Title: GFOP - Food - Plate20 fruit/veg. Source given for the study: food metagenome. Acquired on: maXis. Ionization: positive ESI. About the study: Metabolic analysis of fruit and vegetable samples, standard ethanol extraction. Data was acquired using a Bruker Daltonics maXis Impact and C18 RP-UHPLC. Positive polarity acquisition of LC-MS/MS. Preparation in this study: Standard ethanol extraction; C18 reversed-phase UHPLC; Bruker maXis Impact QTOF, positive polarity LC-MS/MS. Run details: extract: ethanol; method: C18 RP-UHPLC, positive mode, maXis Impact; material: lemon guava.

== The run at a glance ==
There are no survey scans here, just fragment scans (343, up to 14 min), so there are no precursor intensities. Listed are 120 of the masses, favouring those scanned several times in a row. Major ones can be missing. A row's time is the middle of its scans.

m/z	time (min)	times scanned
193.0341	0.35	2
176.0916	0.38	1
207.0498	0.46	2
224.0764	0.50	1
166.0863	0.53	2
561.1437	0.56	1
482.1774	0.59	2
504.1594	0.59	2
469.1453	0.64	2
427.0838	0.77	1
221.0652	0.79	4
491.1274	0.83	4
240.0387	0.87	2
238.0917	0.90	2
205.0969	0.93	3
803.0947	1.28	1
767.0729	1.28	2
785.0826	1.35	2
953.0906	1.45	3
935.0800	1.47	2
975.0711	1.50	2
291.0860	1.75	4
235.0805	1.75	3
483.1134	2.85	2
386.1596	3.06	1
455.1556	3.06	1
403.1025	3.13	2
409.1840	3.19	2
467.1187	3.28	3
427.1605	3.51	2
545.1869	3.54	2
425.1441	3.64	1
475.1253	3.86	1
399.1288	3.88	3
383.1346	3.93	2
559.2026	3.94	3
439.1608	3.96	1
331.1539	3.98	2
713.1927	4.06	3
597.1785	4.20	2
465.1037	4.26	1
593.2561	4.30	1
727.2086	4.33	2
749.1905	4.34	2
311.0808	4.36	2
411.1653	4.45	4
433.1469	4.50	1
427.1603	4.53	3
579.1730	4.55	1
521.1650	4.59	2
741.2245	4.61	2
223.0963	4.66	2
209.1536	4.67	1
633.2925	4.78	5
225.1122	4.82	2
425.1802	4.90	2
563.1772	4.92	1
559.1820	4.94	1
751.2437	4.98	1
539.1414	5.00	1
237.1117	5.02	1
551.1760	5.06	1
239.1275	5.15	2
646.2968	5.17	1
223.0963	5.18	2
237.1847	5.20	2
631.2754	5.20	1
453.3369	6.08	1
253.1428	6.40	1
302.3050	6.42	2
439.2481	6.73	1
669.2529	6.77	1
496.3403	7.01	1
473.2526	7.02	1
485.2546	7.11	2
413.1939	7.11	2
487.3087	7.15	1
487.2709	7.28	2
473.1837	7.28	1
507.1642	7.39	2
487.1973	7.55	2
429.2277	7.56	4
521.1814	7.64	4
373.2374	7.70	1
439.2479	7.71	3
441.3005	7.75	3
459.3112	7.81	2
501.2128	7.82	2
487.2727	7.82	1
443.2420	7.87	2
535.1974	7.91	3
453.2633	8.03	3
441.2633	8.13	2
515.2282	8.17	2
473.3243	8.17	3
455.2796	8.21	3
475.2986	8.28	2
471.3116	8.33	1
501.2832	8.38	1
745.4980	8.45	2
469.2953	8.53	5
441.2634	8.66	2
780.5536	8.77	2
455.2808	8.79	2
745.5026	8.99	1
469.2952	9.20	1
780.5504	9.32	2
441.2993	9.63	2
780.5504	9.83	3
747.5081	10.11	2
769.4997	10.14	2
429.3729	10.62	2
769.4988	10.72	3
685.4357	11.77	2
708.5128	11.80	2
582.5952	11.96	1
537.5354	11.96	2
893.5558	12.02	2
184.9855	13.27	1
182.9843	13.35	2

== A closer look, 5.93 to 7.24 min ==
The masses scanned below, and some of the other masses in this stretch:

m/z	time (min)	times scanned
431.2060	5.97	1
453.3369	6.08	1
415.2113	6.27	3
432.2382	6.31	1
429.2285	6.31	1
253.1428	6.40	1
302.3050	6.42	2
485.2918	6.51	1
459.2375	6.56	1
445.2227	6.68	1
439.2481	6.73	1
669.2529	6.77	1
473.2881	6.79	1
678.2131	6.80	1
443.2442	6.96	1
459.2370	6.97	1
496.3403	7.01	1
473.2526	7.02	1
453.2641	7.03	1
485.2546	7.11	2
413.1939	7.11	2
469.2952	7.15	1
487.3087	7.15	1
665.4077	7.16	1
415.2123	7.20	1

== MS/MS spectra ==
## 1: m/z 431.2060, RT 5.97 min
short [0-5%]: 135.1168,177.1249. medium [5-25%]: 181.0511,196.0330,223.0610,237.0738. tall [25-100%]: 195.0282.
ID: Ion C24H31O7+, likely [M+H]+ of C24H30O7; structure open.
Fragment ions:
- m/z 237.0738 C12H13O5+ (C12H18O2 lost)
- m/z 223.0610 C11H11O5+
- m/z 195.0282 C9H7O5+
- m/z 135.1168 C10H15+

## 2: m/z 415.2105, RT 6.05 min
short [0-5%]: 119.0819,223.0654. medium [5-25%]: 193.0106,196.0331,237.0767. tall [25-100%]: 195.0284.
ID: Ion C24H31O6+, likely [M+H]+ of C24H30O6; structure open. Likely class: Prenol lipids.
Fragment ions:
- m/z 237.0767 C12H13O5+ (C12H18O lost)
- m/z 195.0284 C9H7O5+
Chance of each structure for C24H30O6 [M+H]+:
- CC(=O)Oc1c(OCC=C(C)CCC=C(C)C)c2c(OC(C)C)cccc2oc1=O (0.12)
- CC(=O)Oc1c(OC(C)C)c2ccc(OCC=C(C)CCC=C(C)C)cc2oc1=O (0.05)
- CC(=O)Oc1c(OCC=C(C)CCC=C(C)C)c2cccc(OC(C)C)c2oc1=O (0.05)
- CC(=O)Oc1c(OCC=C(C)CCC=C(C)C)c2ccc(OC(C)C)cc2oc1=O (0.05)
- not listed (0.73)

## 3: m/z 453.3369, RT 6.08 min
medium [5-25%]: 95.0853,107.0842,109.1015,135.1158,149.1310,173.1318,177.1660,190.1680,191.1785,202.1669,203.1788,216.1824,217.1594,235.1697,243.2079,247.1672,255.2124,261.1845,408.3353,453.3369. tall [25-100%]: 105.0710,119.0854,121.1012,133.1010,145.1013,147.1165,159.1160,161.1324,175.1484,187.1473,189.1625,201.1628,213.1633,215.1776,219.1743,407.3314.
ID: Ion formula C30H45O3+; adduct and structure open.
Fragment ions:
- m/z 453.3369 precursor
- m/z 407.3314 C29H43O+ (CH2O2 lost)
- m/z 261.1845 C17H25O2+ (C13H20O lost)
- m/z 247.1672 C16H23O2+
- m/z 235.1697 C15H23O2+
- m/z 219.1743 C15H23O+
- m/z 217.1594 C15H21O+
- m/z 215.1776 C16H23+
- m/z 213.1633 C16H21+
- m/z 203.1788 C15H23+
- m/z 201.1628 C15H21+
- m/z 191.1785 C14H23+
- m/z 189.1625 C14H21+
- m/z 187.1473 C14H19+
- m/z 175.1484 C13H19+
- m/z 173.1318 C13H17+
- m/z 161.1324 C12H17+
- m/z 159.1160 C12H15+
- m/z 149.1310 C11H17+
- m/z 147.1165 C11H15+
- m/z 145.1013 C11H13+
- m/z 135.1158 C10H15+
- m/z 133.1010 C10H13+
- m/z 121.1012 C9H13+
- m/z 119.0854 C9H11+
- m/z 109.1015 C8H13+
- m/z 107.0842 C8H11+
- m/z 95.0853 C7H11+

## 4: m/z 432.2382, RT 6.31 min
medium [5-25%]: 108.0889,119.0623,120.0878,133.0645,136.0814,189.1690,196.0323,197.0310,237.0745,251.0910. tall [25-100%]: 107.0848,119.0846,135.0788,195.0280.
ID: This mass peaks at the same time as that of scan 2, and together they fit one molecule, C24H30O6, as [M+H]+ there and [M+NH4]+ here. That would make the ion C24H34NO6+.
Fragment ions:
- m/z 251.0910 C13H15O5+ (C11H19NO lost)
- m/z 237.0745 C12H13O5+ (C12H21NO lost)
- m/z 195.0280 C9H7O5+
- m/z 133.0645 C9H9O+
- m/z 119.0846 C9H11+
- m/z 107.0848 C8H11+
Chance of each structure for C24H30O6 [M+NH4]+:
- CC(=O)Oc1c(OCC=C(C)CCC=C(C)C)c2ccc(OC(C)C)cc2oc1=O (0.06)
- CC(=O)Oc1c(OCC=C(C)CCC=C(C)C)c2c(OC(C)C)cccc2oc1=O (0.06)
- CC(=O)Oc1c(OCC=C(C)CCC=C(C)C)c2cccc(OC(C)C)c2oc1=O (0.05)
- CC(=O)Oc1c(OC(C)C)c(=O)oc2c(OCC=C(C)CCC=C(C)C)cccc12 (0.05)
- CC(=O)Oc1cccc2oc(=O)c(OC(C)C)c(OCC=C(C)CCC=C(C)C)c12 (0.05)
- not listed (0.73)

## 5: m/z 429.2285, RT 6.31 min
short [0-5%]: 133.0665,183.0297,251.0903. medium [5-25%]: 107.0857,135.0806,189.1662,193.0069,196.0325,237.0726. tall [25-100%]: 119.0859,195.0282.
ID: Low-mass fragments fit 135.0806 C9H11O+, 119.0859 C9H11+, 107.0857 C8H11+. No formula scored well. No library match.

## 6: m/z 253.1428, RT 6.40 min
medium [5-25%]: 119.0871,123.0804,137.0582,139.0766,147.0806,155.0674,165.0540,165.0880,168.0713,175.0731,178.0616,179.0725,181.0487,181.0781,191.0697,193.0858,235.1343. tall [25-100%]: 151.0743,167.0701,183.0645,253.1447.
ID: Ion C14H21O4+, likely [M+H]+ of C14H20O4; structure open.
Fragment ions:
- m/z 253.1447 precursor
- m/z 193.0858 C11H13O3+ (C3H8O lost)
- m/z 191.0697 C11H11O3+
- m/z 183.0645 C9H11O4+ (C5H10 lost)
- m/z 181.0487 C9H9O4+ (C5H12 lost)
- m/z 167.0701 C9H11O3+ (C5H10O lost)
- m/z 165.0540 C9H9O3+ (C5H12O lost)
- m/z 151.0743 C9H11O2+ (C5H10O2 lost)
- m/z 147.0806 C10H11O+ (C4H10O3 lost)
- m/z 137.0582 C8H9O2+ (C6H12O2 lost)
- m/z 123.0804 C8H11O+ (C6H10O3 lost)
Chance of each structure for C14H20O4 [M+H]+:
- CCCCCC(=O)c1c(O)c(C)c(O)c(C)c1O (in silico) (0.11)
- Cc1c(O)c(C)c(O)c(C(=O)CCC(C)C)c1O (0.08)
- 1-(3,5-dihydroxy-2-methoxy-4-methylphenyl)hexan-1-one, CCCCCC(=O)c1cc(O)c(C)c(O)c1OC (0.07)
- 1-(2,6-dihydroxy-4-methoxy-3-methylphenyl)hexan-1-one, CCCCCC(=O)c1c(O)cc(OC)c(C)c1O (in silico) (0.05)
- not listed (0.69)

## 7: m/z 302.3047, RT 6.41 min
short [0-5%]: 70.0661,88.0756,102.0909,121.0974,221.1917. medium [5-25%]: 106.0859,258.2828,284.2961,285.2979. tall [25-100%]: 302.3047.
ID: Ion formula C18H40NO2+; adduct and structure open.
Fragment ions:
- m/z 302.3047 precursor
- m/z 284.2961 C18H38NO+ (H2O lost)

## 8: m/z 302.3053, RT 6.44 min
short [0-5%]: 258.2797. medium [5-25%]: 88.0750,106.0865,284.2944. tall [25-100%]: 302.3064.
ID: Ion formula C18H40NO2+; adduct and structure open.
Fragment ions:
- m/z 302.3064 precursor
- m/z 284.2944 C18H38NO+ (H2O lost)
- m/z 258.2797 C16H36NO+ (C2H4O lost)

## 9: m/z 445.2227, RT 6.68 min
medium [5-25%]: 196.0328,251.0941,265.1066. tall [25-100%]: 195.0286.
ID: Best ion formula, uncertain: C25H33O7+.
Fragment ions:
- m/z 265.1066 C14H17O5+ (C11H16O2 lost)
- m/z 195.0286 C9H7O5+

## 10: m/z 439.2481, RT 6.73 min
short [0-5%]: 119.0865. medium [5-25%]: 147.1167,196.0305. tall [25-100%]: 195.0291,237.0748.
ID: Best ion formula, uncertain: C27H35O5+.
Fragment ions:
- m/z 237.0748 C12H13O5+
- m/z 195.0291 C9H7O5+
- m/z 147.1167 C11H15+

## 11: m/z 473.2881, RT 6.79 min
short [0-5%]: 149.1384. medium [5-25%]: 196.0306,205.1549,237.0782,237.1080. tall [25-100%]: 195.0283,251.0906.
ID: Ion formula C28H41O6+; adduct and structure open.
Fragment ions:
- m/z 251.0906 C13H15O5+
- m/z 195.0283 C9H7O5+

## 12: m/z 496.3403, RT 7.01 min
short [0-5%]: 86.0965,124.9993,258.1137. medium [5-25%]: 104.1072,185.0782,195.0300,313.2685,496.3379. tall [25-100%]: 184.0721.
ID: LPC 16:0, C24H50NO7P, [M+H]+; lysophosphatidylcholine by its class-specific fragments. Branching and the place of the chain on the backbone are not determined.
Fragment ions:
- m/z 496.3379 precursor
- m/z 184.0721 C5H15NO4P+
- m/z 124.9993 C2H6O4P+
- m/z 104.1072 C5H14NO+
- m/z 86.0965 C5H12N+

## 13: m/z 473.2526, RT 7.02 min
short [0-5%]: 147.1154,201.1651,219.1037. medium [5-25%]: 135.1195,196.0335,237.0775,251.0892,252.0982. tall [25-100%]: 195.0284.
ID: Best ion formula, uncertain: C27H37O7+.
Fragment ions:
- m/z 251.0892 C13H15O5+
- m/z 195.0284 C9H7O5+
- m/z 147.1154 C11H15+

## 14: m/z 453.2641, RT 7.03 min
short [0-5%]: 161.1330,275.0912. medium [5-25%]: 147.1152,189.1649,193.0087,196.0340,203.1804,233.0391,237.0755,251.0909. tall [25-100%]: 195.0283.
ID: Ion formula C28H37O5+; adduct and structure open.
Fragment ions:
- m/z 275.0912 C15H15O5+ (C13H22 lost)
- m/z 251.0909 C13H15O5+
- m/z 237.0755 C12H13O5+
- m/z 203.1804 C15H23+
- m/z 195.0283 C9H7O5+
- m/z 161.1330 C12H17+

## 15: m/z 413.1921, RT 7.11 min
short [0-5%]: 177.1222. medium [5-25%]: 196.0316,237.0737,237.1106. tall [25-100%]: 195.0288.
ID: Best ion formula, uncertain: C24H29O6+.
Fragment ions:
- m/z 237.1106 C13H17O4+ (C11H12O2 lost)
- m/z 237.0737 C12H13O5+ (C12H16O lost)
- m/z 195.0288 C9H7O5+

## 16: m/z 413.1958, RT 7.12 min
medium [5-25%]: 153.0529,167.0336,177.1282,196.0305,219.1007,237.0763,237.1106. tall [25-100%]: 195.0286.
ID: Best ion formula, uncertain: C24H29O6+.
Fragment ions:
- m/z 237.1106 C13H17O4+ (C11H12O2 lost)
- m/z 237.0763 C12H13O5+ (C12H16O lost)
- m/z 219.1007 C13H15O3+ (C11H14O3 lost)
- m/z 195.0286 C9H7O5+
- m/z 177.1282 C12H17O+
- m/z 167.0336 C8H7O4+

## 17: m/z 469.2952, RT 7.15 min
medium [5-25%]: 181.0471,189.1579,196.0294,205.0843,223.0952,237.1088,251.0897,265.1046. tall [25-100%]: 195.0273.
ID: Ion formula C29H41O5+; adduct and structure open.
Fragment ions:
- m/z 265.1046 C14H17O5+
- m/z 251.0897 C13H15O5+
- m/z 223.0952 C12H15O4+
- m/z 205.0843 C12H13O3+
- m/z 195.0273 C9H7O5+

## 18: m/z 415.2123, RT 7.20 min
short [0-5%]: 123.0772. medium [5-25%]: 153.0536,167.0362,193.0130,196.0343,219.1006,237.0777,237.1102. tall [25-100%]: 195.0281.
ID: Ion C24H31O6+, likely [M+H]+ of C24H30O6; structure open.
Fragment ions:
- m/z 237.1102 C13H17O4+ (C11H14O2 lost)
- m/z 219.1006 C13H15O3+ (C11H16O3 lost)
- m/z 195.0281 C9H7O5+
- m/z 193.0130 C9H5O5+
- m/z 153.0536 C8H9O3+
Chance of each structure for C24H30O6 [M+H]+:
- CC(=O)Oc1c(OCC=C(C)CCC=C(C)C)c2c(OC(C)C)cccc2oc1=O (0.12)
- CC(=O)Oc1c(OC(C)C)c2ccc(OCC=C(C)CCC=C(C)C)cc2oc1=O (0.05)
- CC(=O)Oc1c(OCC=C(C)CCC=C(C)C)c2cccc(OC(C)C)c2oc1=O (0.05)
- CC(=O)Oc1c(OCC=C(C)CCC=C(C)C)c2ccc(OC(C)C)cc2oc1=O (0.05)
- not listed (0.73)

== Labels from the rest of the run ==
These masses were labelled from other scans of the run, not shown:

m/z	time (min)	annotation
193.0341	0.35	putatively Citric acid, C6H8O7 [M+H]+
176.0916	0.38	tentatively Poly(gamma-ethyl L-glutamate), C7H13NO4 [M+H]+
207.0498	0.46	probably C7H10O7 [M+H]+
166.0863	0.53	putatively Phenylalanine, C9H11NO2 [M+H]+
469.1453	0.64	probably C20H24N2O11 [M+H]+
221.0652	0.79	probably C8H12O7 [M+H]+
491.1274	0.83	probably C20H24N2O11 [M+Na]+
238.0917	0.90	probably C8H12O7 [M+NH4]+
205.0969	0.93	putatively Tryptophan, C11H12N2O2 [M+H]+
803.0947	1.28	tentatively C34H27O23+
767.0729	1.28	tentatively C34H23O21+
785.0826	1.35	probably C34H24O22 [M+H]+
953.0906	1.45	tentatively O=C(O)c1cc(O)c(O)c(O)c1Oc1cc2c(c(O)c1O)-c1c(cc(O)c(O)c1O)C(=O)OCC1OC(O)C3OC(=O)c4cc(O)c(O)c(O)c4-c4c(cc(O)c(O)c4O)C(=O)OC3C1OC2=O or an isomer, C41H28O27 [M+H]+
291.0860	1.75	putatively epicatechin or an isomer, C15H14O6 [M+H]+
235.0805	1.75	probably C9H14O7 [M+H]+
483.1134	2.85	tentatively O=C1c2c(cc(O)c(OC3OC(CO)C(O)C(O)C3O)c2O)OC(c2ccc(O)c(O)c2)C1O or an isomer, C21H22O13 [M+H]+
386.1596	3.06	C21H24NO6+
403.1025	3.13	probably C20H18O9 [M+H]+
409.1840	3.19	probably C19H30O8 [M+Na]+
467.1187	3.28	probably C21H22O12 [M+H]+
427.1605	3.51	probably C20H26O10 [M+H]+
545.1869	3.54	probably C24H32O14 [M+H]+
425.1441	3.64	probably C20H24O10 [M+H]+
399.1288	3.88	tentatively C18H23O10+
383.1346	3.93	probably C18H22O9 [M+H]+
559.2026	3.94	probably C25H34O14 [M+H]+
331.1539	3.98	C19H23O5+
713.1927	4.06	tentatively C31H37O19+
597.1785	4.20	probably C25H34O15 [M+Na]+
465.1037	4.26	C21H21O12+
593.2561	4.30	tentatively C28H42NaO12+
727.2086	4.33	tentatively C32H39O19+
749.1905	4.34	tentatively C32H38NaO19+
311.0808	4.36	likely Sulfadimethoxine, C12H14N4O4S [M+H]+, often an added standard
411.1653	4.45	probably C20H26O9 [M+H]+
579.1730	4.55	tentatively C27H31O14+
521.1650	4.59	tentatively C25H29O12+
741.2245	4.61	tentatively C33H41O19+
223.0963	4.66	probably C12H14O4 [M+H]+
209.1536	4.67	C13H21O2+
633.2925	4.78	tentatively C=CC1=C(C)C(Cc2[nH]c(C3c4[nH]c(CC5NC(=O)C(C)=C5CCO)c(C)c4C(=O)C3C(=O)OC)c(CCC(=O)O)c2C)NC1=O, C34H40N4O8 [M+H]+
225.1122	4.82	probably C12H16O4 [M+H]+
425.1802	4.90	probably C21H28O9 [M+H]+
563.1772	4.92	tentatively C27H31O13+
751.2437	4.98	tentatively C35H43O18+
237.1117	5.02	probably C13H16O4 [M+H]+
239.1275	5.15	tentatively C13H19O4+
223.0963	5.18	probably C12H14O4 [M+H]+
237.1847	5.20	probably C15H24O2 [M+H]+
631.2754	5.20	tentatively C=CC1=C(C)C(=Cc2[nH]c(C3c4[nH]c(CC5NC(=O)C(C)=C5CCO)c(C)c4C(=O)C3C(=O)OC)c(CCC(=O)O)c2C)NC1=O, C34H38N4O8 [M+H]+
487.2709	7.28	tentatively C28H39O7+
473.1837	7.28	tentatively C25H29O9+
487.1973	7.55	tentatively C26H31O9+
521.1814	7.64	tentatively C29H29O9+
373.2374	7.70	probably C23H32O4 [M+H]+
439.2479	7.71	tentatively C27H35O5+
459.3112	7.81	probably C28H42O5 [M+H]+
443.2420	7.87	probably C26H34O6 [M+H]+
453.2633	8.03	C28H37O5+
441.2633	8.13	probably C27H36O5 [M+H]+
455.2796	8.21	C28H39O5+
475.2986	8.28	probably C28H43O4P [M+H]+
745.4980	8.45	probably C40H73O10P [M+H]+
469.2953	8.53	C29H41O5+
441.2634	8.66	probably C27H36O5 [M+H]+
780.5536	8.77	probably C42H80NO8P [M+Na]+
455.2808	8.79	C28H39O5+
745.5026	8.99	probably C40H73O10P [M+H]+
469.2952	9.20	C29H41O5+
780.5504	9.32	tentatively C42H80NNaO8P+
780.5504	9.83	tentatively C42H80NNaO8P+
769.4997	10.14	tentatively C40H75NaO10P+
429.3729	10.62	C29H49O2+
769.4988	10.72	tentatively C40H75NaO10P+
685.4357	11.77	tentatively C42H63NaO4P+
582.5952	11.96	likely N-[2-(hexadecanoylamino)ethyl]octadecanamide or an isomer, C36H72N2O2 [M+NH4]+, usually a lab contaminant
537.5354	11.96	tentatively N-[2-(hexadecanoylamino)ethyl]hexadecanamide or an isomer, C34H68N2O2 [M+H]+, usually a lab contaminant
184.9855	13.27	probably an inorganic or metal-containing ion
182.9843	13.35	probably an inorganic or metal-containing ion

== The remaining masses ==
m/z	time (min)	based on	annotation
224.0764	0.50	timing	probably [M+NH4]+ of the molecule that gives 207.0498 (C7H10O7)
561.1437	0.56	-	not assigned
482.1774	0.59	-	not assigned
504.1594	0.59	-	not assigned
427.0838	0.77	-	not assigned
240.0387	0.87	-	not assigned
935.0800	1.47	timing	probably [M+H-H2O]+ of the molecule that gives 953.0906 (C41H28O27)
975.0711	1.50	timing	probably [M+Na]+ of the molecule that gives 953.0906 (C41H28O27)
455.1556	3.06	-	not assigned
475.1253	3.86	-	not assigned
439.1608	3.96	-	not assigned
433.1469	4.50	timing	probably [M+Na]+ of the molecule that gives 411.1653 (C20H26O9)
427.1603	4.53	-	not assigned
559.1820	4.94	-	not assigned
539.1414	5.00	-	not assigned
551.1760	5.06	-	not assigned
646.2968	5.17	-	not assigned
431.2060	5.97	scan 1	probably C24H30O7 [M+H]+
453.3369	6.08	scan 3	C30H45O3+
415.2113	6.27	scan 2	probably C24H30O6 [M+H]+
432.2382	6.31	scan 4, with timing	probably [M+NH4]+ of the molecule that gives 415.2113 (C24H30O6)
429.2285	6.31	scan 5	not assigned
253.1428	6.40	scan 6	probably C14H20O4 [M+H]+
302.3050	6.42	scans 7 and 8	C18H40NO2+
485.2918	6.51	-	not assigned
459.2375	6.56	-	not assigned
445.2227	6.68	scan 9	tentatively C25H33O7+
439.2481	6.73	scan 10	tentatively C27H35O5+
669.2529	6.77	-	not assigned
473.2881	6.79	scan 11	C28H41O6+
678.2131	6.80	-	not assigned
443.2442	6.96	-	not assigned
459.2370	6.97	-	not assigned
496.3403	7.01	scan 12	LPC 16:0, C24H50NO7P [M+H]+
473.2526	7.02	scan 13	tentatively C27H37O7+
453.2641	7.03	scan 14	C28H37O5+
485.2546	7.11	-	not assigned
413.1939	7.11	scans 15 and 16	tentatively C24H29O6+
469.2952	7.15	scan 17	C29H41O5+
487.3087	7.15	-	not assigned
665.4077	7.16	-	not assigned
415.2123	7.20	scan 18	probably C24H30O6 [M+H]+
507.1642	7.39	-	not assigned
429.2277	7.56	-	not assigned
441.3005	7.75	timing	probably [M+H-H2O]+ of the molecule that gives 459.3112 (C28H42O5)
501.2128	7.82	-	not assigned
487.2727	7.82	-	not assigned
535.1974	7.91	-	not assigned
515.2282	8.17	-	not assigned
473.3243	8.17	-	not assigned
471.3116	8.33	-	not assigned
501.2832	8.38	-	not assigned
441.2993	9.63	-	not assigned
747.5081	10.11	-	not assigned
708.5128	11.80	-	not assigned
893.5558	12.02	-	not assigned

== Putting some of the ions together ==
- At 0.46 min, 2 masses probably come from one molecule, C7H10O7: 207.0498 [M+H]+ and 224.0764 [M+NH4]+.
- At 1.45 min, 3 masses probably come from one molecule, tentatively O=C(O)c1cc(O)c(O)c(O)c1Oc1cc2c(c(O)c1O)-c1c(cc(O)c(O)c1O)C(=O)OCC1OC(O)C3OC(=O)c4cc(O)c(O)c(O)c4-c4c(cc(O)c(O)c4O)C(=O)OC3C1OC2=O or an isomer (C41H28O27): 953.0906 [M+H]+, 975.0711 [M+Na]+ and 935.0800 [M+H-H2O]+.
- At 4.45 min, 2 masses probably come from one molecule, C20H26O9: 411.1653 [M+H]+ and 433.1469 [M+Na]+.
- At 6.27 min, 2 masses probably come from one molecule, C24H30O6: 415.2113 [M+H]+ and 432.2382 [M+NH4]+.
- At 7.81 min, 2 masses probably come from one molecule, C28H42O5: 459.3112 [M+H]+ and 441.3005 [M+H-H2O]+.